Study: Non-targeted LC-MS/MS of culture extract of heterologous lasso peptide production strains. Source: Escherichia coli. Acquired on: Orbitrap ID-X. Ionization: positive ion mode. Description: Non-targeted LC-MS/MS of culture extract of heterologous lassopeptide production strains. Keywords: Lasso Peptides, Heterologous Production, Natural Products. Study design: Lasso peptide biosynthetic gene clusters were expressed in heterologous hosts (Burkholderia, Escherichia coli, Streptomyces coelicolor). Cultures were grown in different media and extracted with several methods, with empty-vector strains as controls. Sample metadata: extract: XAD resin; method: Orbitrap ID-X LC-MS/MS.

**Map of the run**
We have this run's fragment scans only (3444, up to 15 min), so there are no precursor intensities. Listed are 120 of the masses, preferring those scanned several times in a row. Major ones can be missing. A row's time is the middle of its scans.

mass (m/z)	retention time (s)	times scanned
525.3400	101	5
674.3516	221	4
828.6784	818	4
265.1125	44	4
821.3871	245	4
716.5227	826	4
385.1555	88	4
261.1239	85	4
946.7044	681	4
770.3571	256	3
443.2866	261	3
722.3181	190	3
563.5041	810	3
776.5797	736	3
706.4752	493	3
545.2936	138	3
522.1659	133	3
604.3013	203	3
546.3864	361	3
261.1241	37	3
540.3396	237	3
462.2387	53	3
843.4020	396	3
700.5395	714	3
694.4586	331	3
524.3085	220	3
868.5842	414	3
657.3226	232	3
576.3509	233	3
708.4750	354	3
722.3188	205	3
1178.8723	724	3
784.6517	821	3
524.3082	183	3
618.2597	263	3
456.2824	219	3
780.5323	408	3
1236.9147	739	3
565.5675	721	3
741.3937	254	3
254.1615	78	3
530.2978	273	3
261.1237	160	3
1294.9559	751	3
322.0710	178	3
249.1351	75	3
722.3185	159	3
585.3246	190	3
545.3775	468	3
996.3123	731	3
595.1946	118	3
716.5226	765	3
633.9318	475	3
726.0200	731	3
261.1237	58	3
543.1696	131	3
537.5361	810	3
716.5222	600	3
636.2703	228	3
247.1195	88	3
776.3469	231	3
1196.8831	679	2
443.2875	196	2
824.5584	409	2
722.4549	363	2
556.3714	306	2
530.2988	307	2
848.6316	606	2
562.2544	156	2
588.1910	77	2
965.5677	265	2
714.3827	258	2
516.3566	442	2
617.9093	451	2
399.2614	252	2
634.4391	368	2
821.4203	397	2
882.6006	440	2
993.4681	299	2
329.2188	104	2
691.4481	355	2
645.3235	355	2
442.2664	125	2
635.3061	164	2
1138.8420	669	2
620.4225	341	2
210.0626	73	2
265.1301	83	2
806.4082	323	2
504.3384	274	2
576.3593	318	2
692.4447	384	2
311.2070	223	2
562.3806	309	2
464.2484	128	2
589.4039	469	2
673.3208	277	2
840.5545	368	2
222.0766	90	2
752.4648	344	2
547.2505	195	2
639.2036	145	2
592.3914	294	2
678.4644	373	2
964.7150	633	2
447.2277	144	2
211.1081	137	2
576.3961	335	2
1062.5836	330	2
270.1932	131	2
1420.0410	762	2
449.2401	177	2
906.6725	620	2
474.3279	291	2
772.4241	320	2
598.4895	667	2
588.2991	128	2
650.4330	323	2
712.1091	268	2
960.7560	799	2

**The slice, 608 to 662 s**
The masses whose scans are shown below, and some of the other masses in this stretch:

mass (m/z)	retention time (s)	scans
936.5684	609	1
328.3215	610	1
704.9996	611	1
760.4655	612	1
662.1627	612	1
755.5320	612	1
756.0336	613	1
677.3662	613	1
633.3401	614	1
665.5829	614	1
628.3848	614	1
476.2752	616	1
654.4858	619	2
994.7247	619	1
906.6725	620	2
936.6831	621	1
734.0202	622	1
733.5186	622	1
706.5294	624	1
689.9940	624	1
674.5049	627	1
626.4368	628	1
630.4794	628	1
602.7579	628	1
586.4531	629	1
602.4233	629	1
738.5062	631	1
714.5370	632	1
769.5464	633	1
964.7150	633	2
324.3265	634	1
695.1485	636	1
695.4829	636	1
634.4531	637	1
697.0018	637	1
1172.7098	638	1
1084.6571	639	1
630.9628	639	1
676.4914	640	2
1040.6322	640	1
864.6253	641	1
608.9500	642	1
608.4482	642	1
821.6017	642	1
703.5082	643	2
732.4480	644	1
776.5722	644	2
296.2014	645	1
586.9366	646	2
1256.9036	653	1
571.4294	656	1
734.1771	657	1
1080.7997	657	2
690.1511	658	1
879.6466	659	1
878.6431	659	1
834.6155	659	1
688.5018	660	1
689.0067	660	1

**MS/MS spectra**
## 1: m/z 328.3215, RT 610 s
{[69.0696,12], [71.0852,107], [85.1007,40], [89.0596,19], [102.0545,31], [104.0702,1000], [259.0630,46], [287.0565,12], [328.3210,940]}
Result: Composition C20H42NO2+; not identified further. (p = 0.99).
Candidates for C20H41NO2 [M+H]+, with the chance of each: carboxymethyl-hexadecyl-dimethylazanium, CCCCCCCCCCCCCCCC[N+](C)(C)CC(=O)[O-]: 43% | none of these: 57%
Peak formulas, by exact mass: m/z 328.3210 C20H42NO2+ (precursor) | m/z 104.0702 C4H10NO2+ | m/z 71.0852 C5H11+

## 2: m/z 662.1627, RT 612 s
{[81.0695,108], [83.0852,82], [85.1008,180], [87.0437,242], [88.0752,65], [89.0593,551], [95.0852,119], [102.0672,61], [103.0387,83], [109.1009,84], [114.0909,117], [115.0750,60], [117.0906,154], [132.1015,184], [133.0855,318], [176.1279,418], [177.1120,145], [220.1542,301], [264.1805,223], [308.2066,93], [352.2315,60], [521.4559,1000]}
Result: Small ions: 109.1009 C8H13+, 103.0387 C4H7O3+, 95.0852 C7H11+, 89.0593 C4H9O2+, 88.0752 C4H10NO+, 87.0437 C4H7O2+, 85.1008 C6H13+, 83.0852 C6H11+, 81.0695 C6H9+. Often a marker: 89.0593 (polyethylene glycol unit); isomers are possible.

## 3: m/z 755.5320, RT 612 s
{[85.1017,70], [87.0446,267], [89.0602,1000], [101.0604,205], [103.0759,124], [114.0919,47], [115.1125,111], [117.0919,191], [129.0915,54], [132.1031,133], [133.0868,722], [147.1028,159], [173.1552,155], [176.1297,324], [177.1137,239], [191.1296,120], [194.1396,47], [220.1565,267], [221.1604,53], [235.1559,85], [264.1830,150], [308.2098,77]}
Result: Small ions: 129.0915 C7H13O2+, 115.1125 C7H15O+, 103.0759 C5H11O2+, 101.0604 C5H9O2+, 89.0602 C4H9O2+, 87.0446 C4H7O2+, 85.1017 C6H13+. Often a marker: 89.0602 (polyethylene glycol unit); isomers are possible.

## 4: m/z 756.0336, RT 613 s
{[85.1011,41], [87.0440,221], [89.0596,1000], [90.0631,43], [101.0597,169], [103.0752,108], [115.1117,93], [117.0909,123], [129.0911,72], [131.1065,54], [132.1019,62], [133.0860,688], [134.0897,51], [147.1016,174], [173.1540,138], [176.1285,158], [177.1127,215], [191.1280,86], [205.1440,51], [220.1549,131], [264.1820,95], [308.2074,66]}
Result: Small ions: 173.1540 C10H21O2+, 147.1016 C7H15O3+, 132.1019 C6H14NO2+, 129.0911 C7H13O2+, 117.0909 C6H13O2+, 115.1117 C7H15O+, 101.0597 C5H9O2+, 89.0596 C4H9O2+, 87.0440 C4H7O2+. Often a marker: 89.0596 (polyethylene glycol unit); isomers are possible.

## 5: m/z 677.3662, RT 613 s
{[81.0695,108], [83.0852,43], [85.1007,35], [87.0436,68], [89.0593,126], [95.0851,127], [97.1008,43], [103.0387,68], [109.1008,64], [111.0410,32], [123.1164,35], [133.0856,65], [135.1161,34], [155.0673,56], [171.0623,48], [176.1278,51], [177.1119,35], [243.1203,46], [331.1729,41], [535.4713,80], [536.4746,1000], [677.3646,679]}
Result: Best ion formula, uncertain: C38H54NaO9+. This ion alone may not settle the call.

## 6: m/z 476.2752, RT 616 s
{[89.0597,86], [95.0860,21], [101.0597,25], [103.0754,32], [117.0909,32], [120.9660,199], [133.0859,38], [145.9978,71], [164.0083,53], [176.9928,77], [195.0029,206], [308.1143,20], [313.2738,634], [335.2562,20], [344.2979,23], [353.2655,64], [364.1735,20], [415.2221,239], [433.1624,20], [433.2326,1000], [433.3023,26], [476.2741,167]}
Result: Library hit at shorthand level: LPE 16:0 | C21H44NO7P | [M+Na]+. Branching and the place of the chain on the backbone are not determined. Compound class: lysophosphatidylethanolamine.
Peak formulas, by exact mass: m/z 476.2741 C21H44NNaO7P+ (precursor) | m/z 433.2326 C19H39NaO7P+ | m/z 415.2221 C19H37NaO6P+ | m/z 353.2655 C19H38NaO4+ | m/z 335.2562 C19H36NaO3+ | m/z 313.2738 C19H37O3+ | m/z 195.0029 C3H9NaO6P+ | m/z 176.9928 C3H7NaO5P+ | m/z 164.0083 C2H8NNaO4P+ | m/z 145.9978 C2H6NNaO3P+

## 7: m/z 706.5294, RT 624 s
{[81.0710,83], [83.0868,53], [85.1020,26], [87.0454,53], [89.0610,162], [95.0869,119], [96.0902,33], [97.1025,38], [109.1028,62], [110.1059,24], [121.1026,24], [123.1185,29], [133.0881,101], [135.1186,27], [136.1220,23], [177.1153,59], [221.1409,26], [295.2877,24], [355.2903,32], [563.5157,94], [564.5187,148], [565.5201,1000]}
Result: Best ion formula, uncertain: C38H75NO8P+. The selected precursor is its M+2 isotope peak. (p = 0.58)

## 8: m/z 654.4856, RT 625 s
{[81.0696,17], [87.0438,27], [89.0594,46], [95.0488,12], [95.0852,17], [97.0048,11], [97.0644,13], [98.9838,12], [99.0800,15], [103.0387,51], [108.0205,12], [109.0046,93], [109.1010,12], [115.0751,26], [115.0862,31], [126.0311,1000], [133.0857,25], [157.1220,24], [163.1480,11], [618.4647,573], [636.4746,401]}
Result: C37H69NO6P+; most likely C37H68NO6P as [M+H]+. No structure assigned. (p = 0.72). Likely class: Prenol lipids.
Candidates for C37H68NO6P [M+H]+, with the chance of each: CC(CCC(O)C(O)C(O)COP(=O)(O)CCN)C1CCC2(C)C1CCC1(C)C2CCC2C3(C)CCCC(C)(C)C3CCC21C (in silico): 14% | none of these: 86%
Peak formulas, by exact mass: m/z 636.4746 C37H67NO5P+ | m/z 618.4647 C37H65NO4P+ | m/z 126.0311 C2H9NO3P+ | m/z 109.0046 C2H6O3P+ | m/z 103.0387 C4H7O3+

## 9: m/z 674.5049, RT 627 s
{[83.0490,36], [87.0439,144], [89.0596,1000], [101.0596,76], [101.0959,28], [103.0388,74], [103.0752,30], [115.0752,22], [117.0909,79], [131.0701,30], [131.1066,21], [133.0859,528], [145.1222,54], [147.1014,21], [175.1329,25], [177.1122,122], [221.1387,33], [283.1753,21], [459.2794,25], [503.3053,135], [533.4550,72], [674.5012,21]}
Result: C33H72NO12+; most likely C33H68O12 as [M+NH4]+. No structure assigned. (p = 0.93). Likely class: Organooxygen compounds.
Candidates for C33H68O12 [M+NH4]+, with the chance of each: CCCCCCCCCCCOCCOCCOCCOCCOCCOCCOCCOCCOCCOCCOCCO: 26% | CCCCCCCCCC(C)OCCOCCOCCOCCOCCOCCOCCOCCOCCOCCOCCO (in silico): 4% | none of these: 70%
Peak formulas, by exact mass: m/z 674.5012 C33H72NO12+ (precursor) | m/z 503.3053 C22H47O12+ | m/z 177.1122 C8H17O4+ | m/z 145.1222 C8H17O2+ | m/z 117.0909 C6H13O2+ | m/z 103.0388 C4H7O3+ | m/z 101.0596 C5H9O2+ | m/z 89.0596 C4H9O2+ | m/z 87.0439 C4H7O2+

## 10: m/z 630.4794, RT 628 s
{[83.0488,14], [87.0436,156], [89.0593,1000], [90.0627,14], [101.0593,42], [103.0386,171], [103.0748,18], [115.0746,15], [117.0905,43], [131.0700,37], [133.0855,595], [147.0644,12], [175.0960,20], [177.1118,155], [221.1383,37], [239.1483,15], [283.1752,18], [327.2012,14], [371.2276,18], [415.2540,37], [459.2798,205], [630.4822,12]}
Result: C31H68NO11+; most likely C31H64O11 as [M+NH4]+. No structure assigned. (p = 0.98). Likely class: Organooxygen compounds.
Candidates for C31H64O11 [M+NH4]+, with the chance of each: CCCCCCCCCCCOCCOCCOCCOCCOCCOCCOCCOCCOCCOCCO: 13% | CCCCCCCCCC(C)OCCOCCOCCOCCOCCOCCOCCOCCOCCOCCO (in silico): 3% | none of these: 84%
Peak formulas, by exact mass: m/z 630.4822 C31H68NO11+ (precursor) | m/z 459.2798 C20H43O11+ | m/z 177.1118 C8H17O4+ | m/z 117.0905 C6H13O2+ | m/z 103.0386 C4H7O3+ | m/z 101.0593 C5H9O2+ | m/z 89.0593 C4H9O2+ | m/z 87.0436 C4H7O2+

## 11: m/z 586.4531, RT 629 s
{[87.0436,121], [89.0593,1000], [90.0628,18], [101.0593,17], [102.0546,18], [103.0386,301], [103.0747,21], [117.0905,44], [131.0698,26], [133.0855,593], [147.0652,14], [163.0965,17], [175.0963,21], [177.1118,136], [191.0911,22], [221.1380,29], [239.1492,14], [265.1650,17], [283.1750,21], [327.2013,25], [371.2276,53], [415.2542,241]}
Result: C29H64NO10+; most likely C29H60O10 as [M+NH4]+. No structure assigned. (p = 0.95). Likely class: Organooxygen compounds.
Candidates for C29H60O10 [M+NH4]+, with the chance of each: CCCCCCCCCCCOCCOCCOCCOCCOCCOCCOCCOCCOCCO: 17% | CCCCCCCCCC(C)OCCOCCOCCOCCOCCOCCOCCOCCOCCO (in silico): 5% | none of these: 78%
Peak formulas, by exact mass: m/z 415.2542 C18H39O10+ | m/z 371.2276 C16H35O9+ | m/z 177.1118 C8H17O4+ | m/z 117.0905 C6H13O2+ | m/z 103.0386 C4H7O3+ | m/z 89.0593 C4H9O2+ | m/z 87.0436 C4H7O2+

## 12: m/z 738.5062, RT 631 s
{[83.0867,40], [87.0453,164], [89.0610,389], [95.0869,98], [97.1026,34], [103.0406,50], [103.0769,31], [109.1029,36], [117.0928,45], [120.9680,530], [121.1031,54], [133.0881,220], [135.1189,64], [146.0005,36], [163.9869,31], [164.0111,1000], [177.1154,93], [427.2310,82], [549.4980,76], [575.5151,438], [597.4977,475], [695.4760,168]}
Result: C39H74NNaO8P+; most likely C39H74NO8P as [M+Na]+. No structure assigned. (p = 0.77). Likely class: Glycerophospholipids.
Peak formulas, by exact mass: m/z 575.5151 C34H72O4P+ | m/z 120.9680 C2H2O4P+

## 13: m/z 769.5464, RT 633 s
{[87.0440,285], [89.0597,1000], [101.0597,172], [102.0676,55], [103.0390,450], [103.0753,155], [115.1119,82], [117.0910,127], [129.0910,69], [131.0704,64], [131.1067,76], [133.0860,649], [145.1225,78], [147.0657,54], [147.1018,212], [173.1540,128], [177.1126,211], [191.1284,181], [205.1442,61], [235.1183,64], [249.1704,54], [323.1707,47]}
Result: Small ions: 173.1540 C10H21O2+, 147.1018 C7H15O3+, 145.1225 C8H17O2+, 131.1067 C7H15O2+, 131.0704 C6H11O3+, 129.0910 C7H13O2+, 117.0910 C6H13O2+, 115.1119 C7H15O+, 103.0753 C5H11O2+, 103.0390 C4H7O3+, 101.0597 C5H9O2+, 89.0597 C4H9O2+, 87.0440 C4H7O2+. Often a marker: 89.0597 (polyethylene glycol unit); isomers are possible.

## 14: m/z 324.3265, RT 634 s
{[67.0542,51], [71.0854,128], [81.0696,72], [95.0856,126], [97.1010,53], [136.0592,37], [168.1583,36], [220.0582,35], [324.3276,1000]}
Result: Composition C21H42NO+; not identified further. (p = 0.92).
Peak formulas, by exact mass: m/z 324.3276 C21H42NO+ (precursor) | m/z 97.1010 C7H13+ | m/z 95.0856 C7H11+ | m/z 81.0696 C6H9+ | m/z 71.0854 C5H11+ | m/z 67.0542 C5H7+

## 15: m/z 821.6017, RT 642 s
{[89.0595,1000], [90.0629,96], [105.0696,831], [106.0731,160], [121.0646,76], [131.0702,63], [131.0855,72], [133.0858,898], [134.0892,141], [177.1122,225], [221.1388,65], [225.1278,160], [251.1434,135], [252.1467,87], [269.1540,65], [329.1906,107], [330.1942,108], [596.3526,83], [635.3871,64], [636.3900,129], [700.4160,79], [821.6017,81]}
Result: Small ions: 131.0855 C10H11+, 131.0702 C6H11O3+, 105.0696 C8H9+, 89.0595 C4H9O2+. Often a marker: 89.0595 (polyethylene glycol unit); isomers are possible.

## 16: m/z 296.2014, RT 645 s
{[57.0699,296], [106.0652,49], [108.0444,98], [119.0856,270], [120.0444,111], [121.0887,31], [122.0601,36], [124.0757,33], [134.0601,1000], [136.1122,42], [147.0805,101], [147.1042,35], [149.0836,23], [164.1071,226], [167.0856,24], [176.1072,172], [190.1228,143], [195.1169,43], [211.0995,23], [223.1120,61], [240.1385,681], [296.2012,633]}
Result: Composition C20H26NO+; not identified further. (p = 1.00).
Peak formulas, by exact mass: m/z 296.2012 C20H26NO+ (precursor) | m/z 240.1385 C16H18NO+ | m/z 223.1120 C16H15O+ | m/z 195.1169 C15H15+ | m/z 190.1228 C12H16NO+ | m/z 176.1072 C11H14NO+ | m/z 164.1071 C10H14NO+ | m/z 147.0805 C10H11O+ | m/z 136.1122 C9H14N+ | m/z 134.0601 C8H8NO+ | m/z 120.0444 C7H6NO+ | m/z 119.0856 C9H11+ | m/z 108.0444 C6H6NO+ | m/z 106.0652 C7H8N+ | m/z 57.0699 C4H9+

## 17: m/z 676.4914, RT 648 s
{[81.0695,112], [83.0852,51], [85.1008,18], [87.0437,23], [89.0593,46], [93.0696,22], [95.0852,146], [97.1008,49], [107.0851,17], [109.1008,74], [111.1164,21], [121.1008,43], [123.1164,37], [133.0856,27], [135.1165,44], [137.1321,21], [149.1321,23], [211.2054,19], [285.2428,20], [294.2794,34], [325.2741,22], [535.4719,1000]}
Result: PE 31:1, C36H70NO8P, [M+H]+; phosphatidylethanolamine by its class-specific fragments.
Peak formulas, by exact mass: m/z 535.4719 C34H63O4+ | m/z 135.1165 C10H15+ | m/z 121.1008 C9H13+ | m/z 109.1008 C8H13+ | m/z 97.1008 C7H13+ | m/z 95.0852 C7H11+ | m/z 83.0852 C6H11+ | m/z 81.0695 C6H9+

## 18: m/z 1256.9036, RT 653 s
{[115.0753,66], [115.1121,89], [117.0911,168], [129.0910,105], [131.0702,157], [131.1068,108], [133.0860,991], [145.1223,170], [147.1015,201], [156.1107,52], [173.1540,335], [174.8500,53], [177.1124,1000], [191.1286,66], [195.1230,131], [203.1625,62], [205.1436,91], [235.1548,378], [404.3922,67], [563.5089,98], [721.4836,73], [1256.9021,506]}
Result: Small ions: 173.1540 C10H21O2+, 147.1015 C7H15O3+, 145.1223 C8H17O2+, 131.1068 C7H15O2+, 131.0702 C6H11O3+, 129.0910 C7H13O2+, 117.0911 C6H13O2+, 115.1121 C7H15O+, 115.0753 C6H11O2+.

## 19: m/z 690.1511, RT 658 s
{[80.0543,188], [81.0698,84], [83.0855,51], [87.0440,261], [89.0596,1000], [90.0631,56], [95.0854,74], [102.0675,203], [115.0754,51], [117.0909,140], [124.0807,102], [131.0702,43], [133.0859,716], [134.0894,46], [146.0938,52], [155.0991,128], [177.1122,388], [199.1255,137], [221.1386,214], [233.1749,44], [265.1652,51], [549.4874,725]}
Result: Small ions: 117.0909 C6H13O2+, 115.0754 C6H11O2+, 95.0854 C7H11+, 89.0596 C4H9O2+, 87.0440 C4H7O2+, 83.0855 C6H11+, 81.0698 C6H9+. Often a marker: 89.0596 (polyethylene glycol unit); isomers are possible.

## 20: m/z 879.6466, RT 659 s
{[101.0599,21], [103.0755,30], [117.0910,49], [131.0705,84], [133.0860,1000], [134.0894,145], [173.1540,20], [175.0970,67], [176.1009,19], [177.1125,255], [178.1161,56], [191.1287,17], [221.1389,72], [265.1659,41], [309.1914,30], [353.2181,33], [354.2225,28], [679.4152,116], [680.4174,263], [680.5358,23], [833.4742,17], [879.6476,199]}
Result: Best ion formula, uncertain: C43H92NO16+. The selected precursor is its M+1 isotope peak. (p = 0.62)

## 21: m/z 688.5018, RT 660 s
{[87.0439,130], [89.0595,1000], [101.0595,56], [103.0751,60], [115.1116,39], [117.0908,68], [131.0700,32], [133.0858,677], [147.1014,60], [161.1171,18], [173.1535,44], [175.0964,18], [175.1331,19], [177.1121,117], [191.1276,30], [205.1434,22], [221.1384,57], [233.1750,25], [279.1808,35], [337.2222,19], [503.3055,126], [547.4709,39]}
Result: Ranked ion formulas (unconfirmed): C37H70NO10+, score 0.76. If right, neutral C37H66O10, [M+NH4]+. Under C37H70NO10+: peaks explained: 173.1535 C10H21O2+, 147.1014 C7H15O3+, 117.0908 C6H13O2+, 103.0751 C5H11O2+, 101.0595 C5H9O2+, 87.0439 C4H7O2+.

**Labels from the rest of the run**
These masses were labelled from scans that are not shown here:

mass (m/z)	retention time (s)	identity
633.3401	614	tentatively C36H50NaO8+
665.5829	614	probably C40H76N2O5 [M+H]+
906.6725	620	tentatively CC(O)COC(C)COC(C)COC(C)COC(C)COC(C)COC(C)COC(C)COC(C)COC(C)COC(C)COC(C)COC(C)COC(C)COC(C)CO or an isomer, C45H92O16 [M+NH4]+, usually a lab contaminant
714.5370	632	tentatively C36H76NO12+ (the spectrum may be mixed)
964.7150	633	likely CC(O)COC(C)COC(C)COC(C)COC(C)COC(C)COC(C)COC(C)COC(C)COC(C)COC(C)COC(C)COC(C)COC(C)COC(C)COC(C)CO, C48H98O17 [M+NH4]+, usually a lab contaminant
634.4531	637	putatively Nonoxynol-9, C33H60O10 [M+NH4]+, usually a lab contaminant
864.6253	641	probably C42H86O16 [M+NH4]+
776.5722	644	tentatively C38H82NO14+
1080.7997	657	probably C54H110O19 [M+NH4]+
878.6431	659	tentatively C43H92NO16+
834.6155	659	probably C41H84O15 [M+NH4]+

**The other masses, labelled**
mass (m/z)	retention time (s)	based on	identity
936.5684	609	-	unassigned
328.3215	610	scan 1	C20H42NO2+
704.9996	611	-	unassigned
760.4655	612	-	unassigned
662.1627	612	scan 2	unassigned
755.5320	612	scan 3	unassigned
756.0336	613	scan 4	unassigned
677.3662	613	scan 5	tentatively C38H54NaO9+
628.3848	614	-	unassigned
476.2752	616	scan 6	putatively LPE 16:0, C21H44NO7P [M+Na]+
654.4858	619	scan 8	probably C37H68NO6P [M+H]+
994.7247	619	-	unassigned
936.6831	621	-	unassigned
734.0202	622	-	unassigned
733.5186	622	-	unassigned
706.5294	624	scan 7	perhaps an isotope peak of C38H75NO8P+
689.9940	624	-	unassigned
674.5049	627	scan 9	probably C33H68O12 [M+NH4]+
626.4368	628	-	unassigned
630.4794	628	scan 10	probably C31H64O11 [M+NH4]+
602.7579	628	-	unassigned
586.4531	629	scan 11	probably C29H60O10 [M+NH4]+
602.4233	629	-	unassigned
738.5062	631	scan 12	probably C39H74NO8P [M+Na]+
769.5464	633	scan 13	unassigned
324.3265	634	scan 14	C21H42NO+
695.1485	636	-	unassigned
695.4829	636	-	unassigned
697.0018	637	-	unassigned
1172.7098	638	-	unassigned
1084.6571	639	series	likely a PEG-type polymer or detergent, in a series with steps of C2H4O
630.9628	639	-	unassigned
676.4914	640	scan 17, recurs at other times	PE 31:1, C36H70NO8P [M+H]+ (perhaps background, or a peak's tail)
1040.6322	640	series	likely a PEG-type polymer or detergent, in a series with steps of C2H4O
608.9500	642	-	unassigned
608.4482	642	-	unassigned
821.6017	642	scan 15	unassigned
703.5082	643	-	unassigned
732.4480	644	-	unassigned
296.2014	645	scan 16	C20H26NO+
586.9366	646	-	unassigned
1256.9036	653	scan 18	unassigned
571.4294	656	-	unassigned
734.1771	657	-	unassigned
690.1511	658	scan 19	unassigned
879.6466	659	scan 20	perhaps an isotope peak of C43H92NO16+
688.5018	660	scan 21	unassigned
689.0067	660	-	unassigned